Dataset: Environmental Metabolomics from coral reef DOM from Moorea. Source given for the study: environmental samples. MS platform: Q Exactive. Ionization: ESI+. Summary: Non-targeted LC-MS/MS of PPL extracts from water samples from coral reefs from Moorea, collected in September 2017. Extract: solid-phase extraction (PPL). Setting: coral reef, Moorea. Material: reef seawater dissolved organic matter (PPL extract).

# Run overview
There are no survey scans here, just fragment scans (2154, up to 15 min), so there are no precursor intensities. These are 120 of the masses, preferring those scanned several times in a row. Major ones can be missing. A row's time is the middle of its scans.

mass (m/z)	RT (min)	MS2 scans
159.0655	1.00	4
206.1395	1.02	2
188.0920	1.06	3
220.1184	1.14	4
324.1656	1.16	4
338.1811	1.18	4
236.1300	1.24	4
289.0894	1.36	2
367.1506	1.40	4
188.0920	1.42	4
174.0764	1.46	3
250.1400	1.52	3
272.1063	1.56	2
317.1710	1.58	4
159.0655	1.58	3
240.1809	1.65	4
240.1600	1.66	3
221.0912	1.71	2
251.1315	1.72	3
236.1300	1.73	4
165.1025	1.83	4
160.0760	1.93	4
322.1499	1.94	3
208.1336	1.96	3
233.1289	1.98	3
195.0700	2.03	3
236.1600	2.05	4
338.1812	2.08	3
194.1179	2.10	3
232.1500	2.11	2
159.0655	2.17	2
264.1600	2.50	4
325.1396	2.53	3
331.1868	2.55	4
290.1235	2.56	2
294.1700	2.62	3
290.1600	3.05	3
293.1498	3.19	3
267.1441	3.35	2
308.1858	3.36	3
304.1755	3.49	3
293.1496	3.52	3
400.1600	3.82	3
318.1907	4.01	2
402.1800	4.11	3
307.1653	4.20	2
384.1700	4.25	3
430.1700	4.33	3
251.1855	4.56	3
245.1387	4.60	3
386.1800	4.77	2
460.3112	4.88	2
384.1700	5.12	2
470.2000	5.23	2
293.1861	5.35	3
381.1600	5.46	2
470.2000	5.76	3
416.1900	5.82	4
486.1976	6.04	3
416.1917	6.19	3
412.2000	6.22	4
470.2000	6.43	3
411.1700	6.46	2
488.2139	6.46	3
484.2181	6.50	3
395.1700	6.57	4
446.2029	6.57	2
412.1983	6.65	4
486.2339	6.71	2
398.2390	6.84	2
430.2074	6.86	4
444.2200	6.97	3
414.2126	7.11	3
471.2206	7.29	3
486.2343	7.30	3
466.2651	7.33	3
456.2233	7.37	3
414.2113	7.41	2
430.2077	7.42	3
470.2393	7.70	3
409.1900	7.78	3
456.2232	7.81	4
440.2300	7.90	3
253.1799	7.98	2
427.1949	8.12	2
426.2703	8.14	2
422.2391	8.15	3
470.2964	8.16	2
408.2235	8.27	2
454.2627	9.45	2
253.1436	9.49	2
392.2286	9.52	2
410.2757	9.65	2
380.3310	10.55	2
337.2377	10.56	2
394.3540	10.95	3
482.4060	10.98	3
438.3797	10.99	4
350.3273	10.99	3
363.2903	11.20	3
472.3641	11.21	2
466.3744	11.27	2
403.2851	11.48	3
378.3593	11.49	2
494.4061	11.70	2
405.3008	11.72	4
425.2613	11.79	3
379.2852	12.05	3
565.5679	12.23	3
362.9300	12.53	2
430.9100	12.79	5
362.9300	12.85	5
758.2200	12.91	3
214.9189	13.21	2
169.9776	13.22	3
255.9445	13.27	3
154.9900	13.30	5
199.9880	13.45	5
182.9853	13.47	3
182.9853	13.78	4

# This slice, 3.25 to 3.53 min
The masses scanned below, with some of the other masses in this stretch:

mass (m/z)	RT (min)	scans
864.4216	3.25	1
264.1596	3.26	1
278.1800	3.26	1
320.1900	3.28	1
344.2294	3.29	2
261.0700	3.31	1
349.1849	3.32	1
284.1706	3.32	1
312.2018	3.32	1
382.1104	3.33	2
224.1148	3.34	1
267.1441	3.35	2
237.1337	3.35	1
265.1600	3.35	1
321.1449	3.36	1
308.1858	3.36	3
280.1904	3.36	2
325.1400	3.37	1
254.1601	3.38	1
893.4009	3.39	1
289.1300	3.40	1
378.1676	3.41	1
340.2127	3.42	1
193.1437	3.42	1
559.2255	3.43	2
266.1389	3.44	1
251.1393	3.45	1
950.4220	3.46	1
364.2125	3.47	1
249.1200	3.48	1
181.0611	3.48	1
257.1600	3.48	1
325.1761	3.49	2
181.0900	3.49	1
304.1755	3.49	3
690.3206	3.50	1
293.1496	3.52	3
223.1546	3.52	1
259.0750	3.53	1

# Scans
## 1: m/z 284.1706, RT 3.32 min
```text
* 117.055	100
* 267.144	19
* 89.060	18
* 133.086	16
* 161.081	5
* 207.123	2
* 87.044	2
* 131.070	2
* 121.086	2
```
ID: Tentatively COC(=O)COCCOCCOCCOCCO (C11H22O7, [M+NH4]+). Likely class: Carboxylic acids and derivatives.
Fragment ions:
- 89.060 = C4H9O2+ loss of C7H17NO5
- 117.055 = C5H9O3+
- 133.086 = C6H13O3+ loss of C5H13NO4
- 267.144 = C11H23O7+ loss of NH3
Possible structures for C11H22O7 [M+NH4]+ (probability):
- COC(=O)COCCOCCOCCOCCO 69%
- not listed 31%

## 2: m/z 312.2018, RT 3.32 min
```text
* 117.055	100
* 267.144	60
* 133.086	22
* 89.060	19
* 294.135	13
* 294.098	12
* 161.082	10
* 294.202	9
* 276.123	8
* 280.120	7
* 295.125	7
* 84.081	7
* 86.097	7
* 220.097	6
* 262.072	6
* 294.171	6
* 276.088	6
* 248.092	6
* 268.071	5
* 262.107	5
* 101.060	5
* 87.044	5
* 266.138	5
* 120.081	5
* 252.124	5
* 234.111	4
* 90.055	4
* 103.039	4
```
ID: Ion C13H30NO7+, likely [M+NH4]+ of C13H26O7; structure open.
Fragment ions:
- 87.044 = C4H7O2+
- 89.060 = C4H9O2+
- 101.060 = C5H9O2+
- 103.039 = C4H7O3+
- 117.055 = C5H9O3+
- 133.086 = C6H13O3+ loss of C7H17NO4
- 161.082 = C7H13O4+
- 267.144 = C11H23O7+ loss of C2H7N

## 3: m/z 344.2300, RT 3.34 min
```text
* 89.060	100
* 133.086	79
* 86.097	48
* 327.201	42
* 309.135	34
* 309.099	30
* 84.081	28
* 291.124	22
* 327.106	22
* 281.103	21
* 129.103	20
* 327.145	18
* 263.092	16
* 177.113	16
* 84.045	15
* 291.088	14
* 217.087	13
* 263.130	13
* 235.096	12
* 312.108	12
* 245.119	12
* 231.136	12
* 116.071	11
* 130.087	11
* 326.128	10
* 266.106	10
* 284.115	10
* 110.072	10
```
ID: Tentative composition C15H30N5O4+.
Fragment ions:
- 84.045 = C4H6NO+
- 84.081 = C5H10N+
- 86.097 = C5H12N+
- 110.072 = C5H8N3+
- 116.071 = C5H10NO2+
- 129.103 = C6H13N2O+
- 130.087 = C6H12NO2+

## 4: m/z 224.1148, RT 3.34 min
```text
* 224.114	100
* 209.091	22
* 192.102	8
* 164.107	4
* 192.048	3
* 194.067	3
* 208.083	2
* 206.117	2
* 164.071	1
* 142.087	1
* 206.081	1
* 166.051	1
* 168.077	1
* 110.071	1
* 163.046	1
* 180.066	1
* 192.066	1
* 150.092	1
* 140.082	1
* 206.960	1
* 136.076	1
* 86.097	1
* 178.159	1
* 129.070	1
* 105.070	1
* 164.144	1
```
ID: Ion C9H14N5O2+, likely [M+H]+ of C9H13N5O2; structure open.
Fragment ions:
- 110.071 = C5H8N3+ loss of C4H6N2O2
- 142.087 = C7H12NO2+ loss of C2H2N4
- 168.077 = C7H10N3O2+ loss of C2H4N2
- 194.067 = C7H8N5O2+ loss of C2H6
- 208.083 = C8H10N5O2+ loss of CH4
- 209.091 = C8H11N5O2+•
- 224.114 = C9H14N5O2+ precursor

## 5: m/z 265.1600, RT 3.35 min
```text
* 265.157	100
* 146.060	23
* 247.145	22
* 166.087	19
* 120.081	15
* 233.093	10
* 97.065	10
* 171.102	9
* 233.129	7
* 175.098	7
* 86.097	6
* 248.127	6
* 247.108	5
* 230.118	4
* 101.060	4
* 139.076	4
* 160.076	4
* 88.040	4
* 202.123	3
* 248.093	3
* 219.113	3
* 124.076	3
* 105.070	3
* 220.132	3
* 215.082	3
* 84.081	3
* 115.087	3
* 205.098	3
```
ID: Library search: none. Formula: undetermined. Low-mass fragments fit 115.087 C5H11N2O+, 105.070 C8H9+, 101.060 C5H9O2+, 88.040 C3H6NO2+, 86.097 C5H12N+, 84.081 C5H10N+. Possible markers: 86.097 (leucine or isoleucine immonium).

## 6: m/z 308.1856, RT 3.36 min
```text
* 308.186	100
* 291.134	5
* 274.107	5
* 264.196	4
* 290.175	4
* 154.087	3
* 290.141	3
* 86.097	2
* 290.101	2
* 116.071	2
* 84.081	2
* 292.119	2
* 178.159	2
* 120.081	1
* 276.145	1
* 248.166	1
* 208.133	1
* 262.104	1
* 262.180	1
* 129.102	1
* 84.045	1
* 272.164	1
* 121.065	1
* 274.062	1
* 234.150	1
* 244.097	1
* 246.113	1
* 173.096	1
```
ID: Reads as metal adduct ion.

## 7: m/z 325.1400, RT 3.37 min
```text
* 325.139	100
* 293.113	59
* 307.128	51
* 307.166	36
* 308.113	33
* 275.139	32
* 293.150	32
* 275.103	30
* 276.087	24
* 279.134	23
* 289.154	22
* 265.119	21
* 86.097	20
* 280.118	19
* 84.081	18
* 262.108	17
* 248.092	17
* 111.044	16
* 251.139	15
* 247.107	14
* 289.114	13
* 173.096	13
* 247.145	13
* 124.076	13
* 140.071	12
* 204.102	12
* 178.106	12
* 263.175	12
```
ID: The ion is C15H21N2O6+. A better scan would help confirm this.
Fragment ions:
- 84.081 = C5H10N+
- 86.097 = C5H12N+
- 111.044 = C6H7O2+
- 124.076 = C7H10NO+
- 140.071 = C7H10NO2+ loss of C8H11NO4
- 173.096 = C12H13O+ loss of C3H8N2O5
- 204.102 = C12H14NO2+ loss of C3H7NO4
- 247.107 = C13H15N2O3+ loss of C2H6O3
- 247.145 = C14H19N2O2+ loss of CH2O4
- 248.092 = C13H14NO4+ loss of C2H7NO2
- 251.139 = C13H19N2O3+ loss of C2H2O3
- 262.108 = C14H16NO4+ loss of CH5NO2
- 265.119 = C13H17N2O4+ loss of C2H4O2
- 275.103 = C14H15N2O4+
- 276.087 = C14H14NO5+
- 279.134 = C14H19N2O4+ loss of CH2O2
- 280.118 = C14H18NO5+ loss of CH3NO
- 293.113 = C14H17N2O5+ loss of CH4O
- 308.113 = C15H18NO6+ loss of NH3
- 325.139 = C15H21N2O6+ precursor

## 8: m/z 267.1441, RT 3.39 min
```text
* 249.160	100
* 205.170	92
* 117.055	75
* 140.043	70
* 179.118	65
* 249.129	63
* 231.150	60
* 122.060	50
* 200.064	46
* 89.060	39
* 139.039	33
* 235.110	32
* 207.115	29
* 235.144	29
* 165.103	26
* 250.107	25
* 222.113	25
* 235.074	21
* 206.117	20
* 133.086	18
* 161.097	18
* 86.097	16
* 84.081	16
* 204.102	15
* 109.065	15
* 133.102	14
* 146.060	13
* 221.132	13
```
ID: Elutes with scan 1, and the two masses fit one molecule, C11H22O7, as [M+NH4]+ there and [M+H]+ here. Without that clue: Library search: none. Formula: undetermined. Low-mass fragments fit 165.103 C9H13N2O+, 133.086 C6H13O3+, 122.060 C7H8NO+, 117.055 C5H9O3+, 89.060 C4H9O2+, 86.097 C5H12N+, 84.081 C5H10N+. Possible markers: 133.086 (polyethylene glycol unit), 89.060 (polyethylene glycol unit), 86.097 (leucine or isoleucine immonium).

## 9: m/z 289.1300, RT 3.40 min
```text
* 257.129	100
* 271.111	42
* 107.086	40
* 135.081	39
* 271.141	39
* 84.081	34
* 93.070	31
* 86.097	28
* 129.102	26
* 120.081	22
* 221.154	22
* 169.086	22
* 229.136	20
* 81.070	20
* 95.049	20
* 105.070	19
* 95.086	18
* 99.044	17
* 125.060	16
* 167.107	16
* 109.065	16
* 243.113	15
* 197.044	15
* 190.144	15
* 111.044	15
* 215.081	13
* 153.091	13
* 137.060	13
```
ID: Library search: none. Formula: undetermined. Low-mass fragments fit 167.107 C10H15O2+, 137.060 C8H9O2+, 135.081 C9H11O+, 129.102 C6H13N2O+, 125.060 C7H9O2+, 120.081 C8H10N+, 111.044 C6H7O2+, 109.065 C7H9O+, 107.086 C8H11+, 105.070 C8H9+, 99.044 C5H7O2+, 95.086 C7H11+, 95.049 C6H7O+, 93.070 C7H9+, 86.097 C5H12N+, 84.081 C5H10N+, 81.070 C6H9+. Possible markers: 120.081 (phenylalanine immonium), 86.097 (leucine or isoleucine immonium), 84.081 (lysine or pipecolate immonium).

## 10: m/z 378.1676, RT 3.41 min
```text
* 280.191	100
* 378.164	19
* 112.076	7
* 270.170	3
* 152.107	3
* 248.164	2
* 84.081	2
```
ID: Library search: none. Ranked ion formulas (unconfirmed): C16H29NO7P+, score 0.10. Neutral losses: H3PO4 to 280.191. Low-mass fragments fit 112.076 C6H10NO+.

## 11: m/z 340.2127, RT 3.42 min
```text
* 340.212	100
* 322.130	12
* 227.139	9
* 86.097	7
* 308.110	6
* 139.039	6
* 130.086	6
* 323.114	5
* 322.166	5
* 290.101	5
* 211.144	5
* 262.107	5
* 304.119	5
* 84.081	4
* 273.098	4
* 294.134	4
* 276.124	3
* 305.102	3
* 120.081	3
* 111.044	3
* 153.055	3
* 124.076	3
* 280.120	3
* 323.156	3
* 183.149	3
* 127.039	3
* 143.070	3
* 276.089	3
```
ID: Tentative composition C18H30NO5+. A better scan would help confirm this.

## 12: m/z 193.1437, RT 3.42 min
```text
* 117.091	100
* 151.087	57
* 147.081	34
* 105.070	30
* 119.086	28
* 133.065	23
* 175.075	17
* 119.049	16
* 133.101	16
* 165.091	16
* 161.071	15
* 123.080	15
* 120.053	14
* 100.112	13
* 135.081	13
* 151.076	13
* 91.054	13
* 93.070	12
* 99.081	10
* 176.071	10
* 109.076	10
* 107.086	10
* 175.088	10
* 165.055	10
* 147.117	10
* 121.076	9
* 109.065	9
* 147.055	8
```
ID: Ion C9H21O4+, likely [M+H]+ of C9H20O4; structure open.

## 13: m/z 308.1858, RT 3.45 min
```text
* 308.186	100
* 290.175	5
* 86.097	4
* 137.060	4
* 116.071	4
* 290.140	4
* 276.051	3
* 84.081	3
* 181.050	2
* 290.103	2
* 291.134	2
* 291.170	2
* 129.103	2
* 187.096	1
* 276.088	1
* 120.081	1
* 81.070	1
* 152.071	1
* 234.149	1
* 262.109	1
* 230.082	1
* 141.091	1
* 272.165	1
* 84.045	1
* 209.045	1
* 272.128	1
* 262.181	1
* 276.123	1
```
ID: The ion is C17H26NO4+.
Fragment ions:
- 81.070 = C6H9+
- 84.045 = C4H6NO+
- 84.081 = C5H10N+
- 86.097 = C5H12N+
- 116.071 = C5H10NO2+ loss of C12H16O2
- 120.081 = C8H10N+ loss of C9H16O4
- 137.060 = C8H9O2+ loss of C9H17NO2
- 141.091 = C8H13O2+ loss of C9H13NO2
- 152.071 = C8H10NO2+ loss of C9H16O2
- 181.050 = C9H9O4+ loss of C8H17N
- 187.096 = C9H15O4+ loss of C8H11N
- 234.149 = C14H20NO2+ loss of C3H6O2
- 262.181 = C16H24NO2+ loss of CH2O2
- 272.165 = C17H22NO2+ loss of 2 H2O
- 290.175 = C17H24NO3+ loss of H2O
- 308.186 = C17H26NO4+ precursor

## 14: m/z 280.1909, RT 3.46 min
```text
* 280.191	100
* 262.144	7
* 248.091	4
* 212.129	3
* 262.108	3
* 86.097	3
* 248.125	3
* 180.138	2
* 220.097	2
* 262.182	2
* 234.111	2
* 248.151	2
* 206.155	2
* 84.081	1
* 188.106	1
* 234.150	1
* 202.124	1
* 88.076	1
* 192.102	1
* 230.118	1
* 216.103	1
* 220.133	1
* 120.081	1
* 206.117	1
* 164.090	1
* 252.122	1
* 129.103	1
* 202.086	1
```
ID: Tentative composition C16H26NO3+. A better scan would help confirm this.

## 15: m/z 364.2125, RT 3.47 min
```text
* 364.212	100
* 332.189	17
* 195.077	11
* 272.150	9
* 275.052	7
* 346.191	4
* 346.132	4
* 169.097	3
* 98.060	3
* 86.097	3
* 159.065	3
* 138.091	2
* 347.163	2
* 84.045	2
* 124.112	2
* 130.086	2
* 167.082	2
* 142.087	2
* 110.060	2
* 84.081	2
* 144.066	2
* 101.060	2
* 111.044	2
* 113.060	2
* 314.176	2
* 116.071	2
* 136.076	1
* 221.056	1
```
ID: Tentative composition C20H30NO5+. A better scan would help confirm this.

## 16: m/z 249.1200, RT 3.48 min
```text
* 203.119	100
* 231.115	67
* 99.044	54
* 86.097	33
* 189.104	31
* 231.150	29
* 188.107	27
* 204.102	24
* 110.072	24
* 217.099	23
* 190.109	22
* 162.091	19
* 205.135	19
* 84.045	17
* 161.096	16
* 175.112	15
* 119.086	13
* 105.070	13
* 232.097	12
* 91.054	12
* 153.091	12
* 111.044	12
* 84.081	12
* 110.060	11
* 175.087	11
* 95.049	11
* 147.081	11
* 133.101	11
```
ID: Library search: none. Formula: undetermined. Low-mass fragments fit 153.091 C9H13O2+, 119.086 C9H11+, 111.044 C6H7O2+, 110.072 C5H8N3+, 110.060 C6H8NO+, 105.070 C8H9+, 99.044 C5H7O2+, 95.049 C6H7O+, 91.054 C7H7+, 86.097 C5H12N+, 84.081 C5H10N+, 84.045 C4H6NO+. Possible markers: 110.072 (histidine immonium), 86.097 (leucine or isoleucine immonium), 84.045 (glutamate or glutamine fragment).

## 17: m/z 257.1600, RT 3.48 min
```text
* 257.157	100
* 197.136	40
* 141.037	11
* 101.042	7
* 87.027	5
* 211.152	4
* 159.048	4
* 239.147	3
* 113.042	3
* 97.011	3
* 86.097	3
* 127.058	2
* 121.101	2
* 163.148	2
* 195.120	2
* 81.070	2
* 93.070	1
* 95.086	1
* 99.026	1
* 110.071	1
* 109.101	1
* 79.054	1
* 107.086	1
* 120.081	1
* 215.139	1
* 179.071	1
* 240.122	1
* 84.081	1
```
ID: Tentative composition C14H25O2S+.
Fragment ions:
- 87.027 = C4H7S+ loss of C10H18O2
- 97.011 = C5H5S+ loss of C9H20O2
- 101.042 = C5H9S+ loss of C9H16O2
- 113.042 = C6H9S+ loss of C8H16O2
- 121.101 = C9H13+ loss of C5H12O2S
- 127.058 = C7H11S+ loss of C7H14O2
- 141.037 = C7H9OS+ loss of C7H16O
- 159.048 = C7H11O2S+ loss of C7H14
- 163.148 = C12H19+ loss of C2H6O2S
- 195.120 = C12H19S+ loss of C2H6O2
- 197.136 = C12H21S+ loss of C2H4O2
- 211.152 = C13H23S+ loss of CH2O2
- 239.147 = C14H23OS+ loss of H2O
- 257.157 = C14H25O2S+ precursor

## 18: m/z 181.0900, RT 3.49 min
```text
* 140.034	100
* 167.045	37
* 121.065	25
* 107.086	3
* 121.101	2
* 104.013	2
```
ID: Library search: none. Formula: undetermined.

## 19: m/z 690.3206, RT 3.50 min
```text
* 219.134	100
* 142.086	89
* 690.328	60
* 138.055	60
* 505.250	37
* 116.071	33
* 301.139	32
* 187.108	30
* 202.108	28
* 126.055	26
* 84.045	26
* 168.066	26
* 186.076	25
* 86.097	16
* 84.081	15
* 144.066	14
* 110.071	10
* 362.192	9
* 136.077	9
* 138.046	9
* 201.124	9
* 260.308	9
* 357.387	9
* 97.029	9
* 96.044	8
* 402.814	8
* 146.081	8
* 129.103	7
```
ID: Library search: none. Ranked ion formulas (unconfirmed): C29H48N5O14+, score 0.10. Low-mass fragments fit 168.066 C8H10NO3+, 144.066 C6H10NO3+, 142.086 C7H12NO2+, 138.055 C7H8NO2+, 129.103 C6H13N2O+, 126.055 C6H8NO2+, 116.071 C5H10NO2+, 110.071 C5H8N3+, 97.029 C5H5O2+, 86.097 C5H12N+, 84.081 C5H10N+, 84.045 C4H6NO+. Possible markers: 86.097 (leucine or isoleucine immonium), 84.081 (lysine or pipecolate immonium), 84.045 (glutamate or glutamine fragment).

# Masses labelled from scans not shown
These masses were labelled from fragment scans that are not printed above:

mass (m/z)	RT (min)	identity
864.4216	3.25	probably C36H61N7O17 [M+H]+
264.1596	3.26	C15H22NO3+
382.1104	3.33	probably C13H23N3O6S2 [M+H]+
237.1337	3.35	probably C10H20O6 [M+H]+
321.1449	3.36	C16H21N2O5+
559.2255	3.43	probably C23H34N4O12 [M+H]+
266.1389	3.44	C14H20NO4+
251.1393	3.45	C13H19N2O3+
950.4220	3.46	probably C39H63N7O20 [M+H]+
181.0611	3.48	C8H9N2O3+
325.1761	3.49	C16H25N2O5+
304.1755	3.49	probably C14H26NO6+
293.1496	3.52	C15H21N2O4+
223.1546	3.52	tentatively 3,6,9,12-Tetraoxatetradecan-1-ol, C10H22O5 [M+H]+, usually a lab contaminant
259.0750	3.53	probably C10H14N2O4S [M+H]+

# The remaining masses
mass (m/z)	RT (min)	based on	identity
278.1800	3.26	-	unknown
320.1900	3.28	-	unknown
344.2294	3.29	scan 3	tentatively C15H30N5O4+
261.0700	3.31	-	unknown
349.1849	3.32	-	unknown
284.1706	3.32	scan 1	tentatively COC(=O)COCCOCCOCCOCCO, C11H22O7 [M+NH4]+, usually a lab contaminant
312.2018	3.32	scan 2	probably C13H26O7 [M+NH4]+, in a PEG-type series, so probably a contaminant
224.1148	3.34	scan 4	probably C9H13N5O2 [M+H]+
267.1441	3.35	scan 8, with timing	probably [M+H]+ of the molecule that gives 284.1706 (tentatively COC(=O)COCCOCCOCCOCCO), usually a lab contaminant
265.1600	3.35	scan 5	unknown
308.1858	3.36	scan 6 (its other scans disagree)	probably a metal adduct ion
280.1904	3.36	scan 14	tentatively C16H26NO3+
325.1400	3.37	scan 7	probably C15H21N2O6+
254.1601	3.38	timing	probably [M+NH4]+ of the molecule that gives 237.1337 (C10H20O6)
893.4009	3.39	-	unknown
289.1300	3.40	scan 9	unknown
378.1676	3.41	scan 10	unknown
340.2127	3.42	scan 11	tentatively C18H30NO5+
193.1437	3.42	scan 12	probably C9H20O4 [M+H]+
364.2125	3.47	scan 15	tentatively C20H30NO5+
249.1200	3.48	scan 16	unknown
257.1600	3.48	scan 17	tentatively C14H25O2S+
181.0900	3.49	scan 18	unknown
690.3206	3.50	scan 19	unknown

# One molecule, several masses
- At 3.32 min, 2 masses probably come from one molecule, tentatively COC(=O)COCCOCCOCCOCCO (C11H22O7), usually a lab contaminant: 284.1706 [M+NH4]+ and 267.1441 [M+H]+.
- At 3.35 min, 2 masses probably come from one molecule, C10H20O6: 237.1337 [M+H]+ and 254.1601 [M+NH4]+.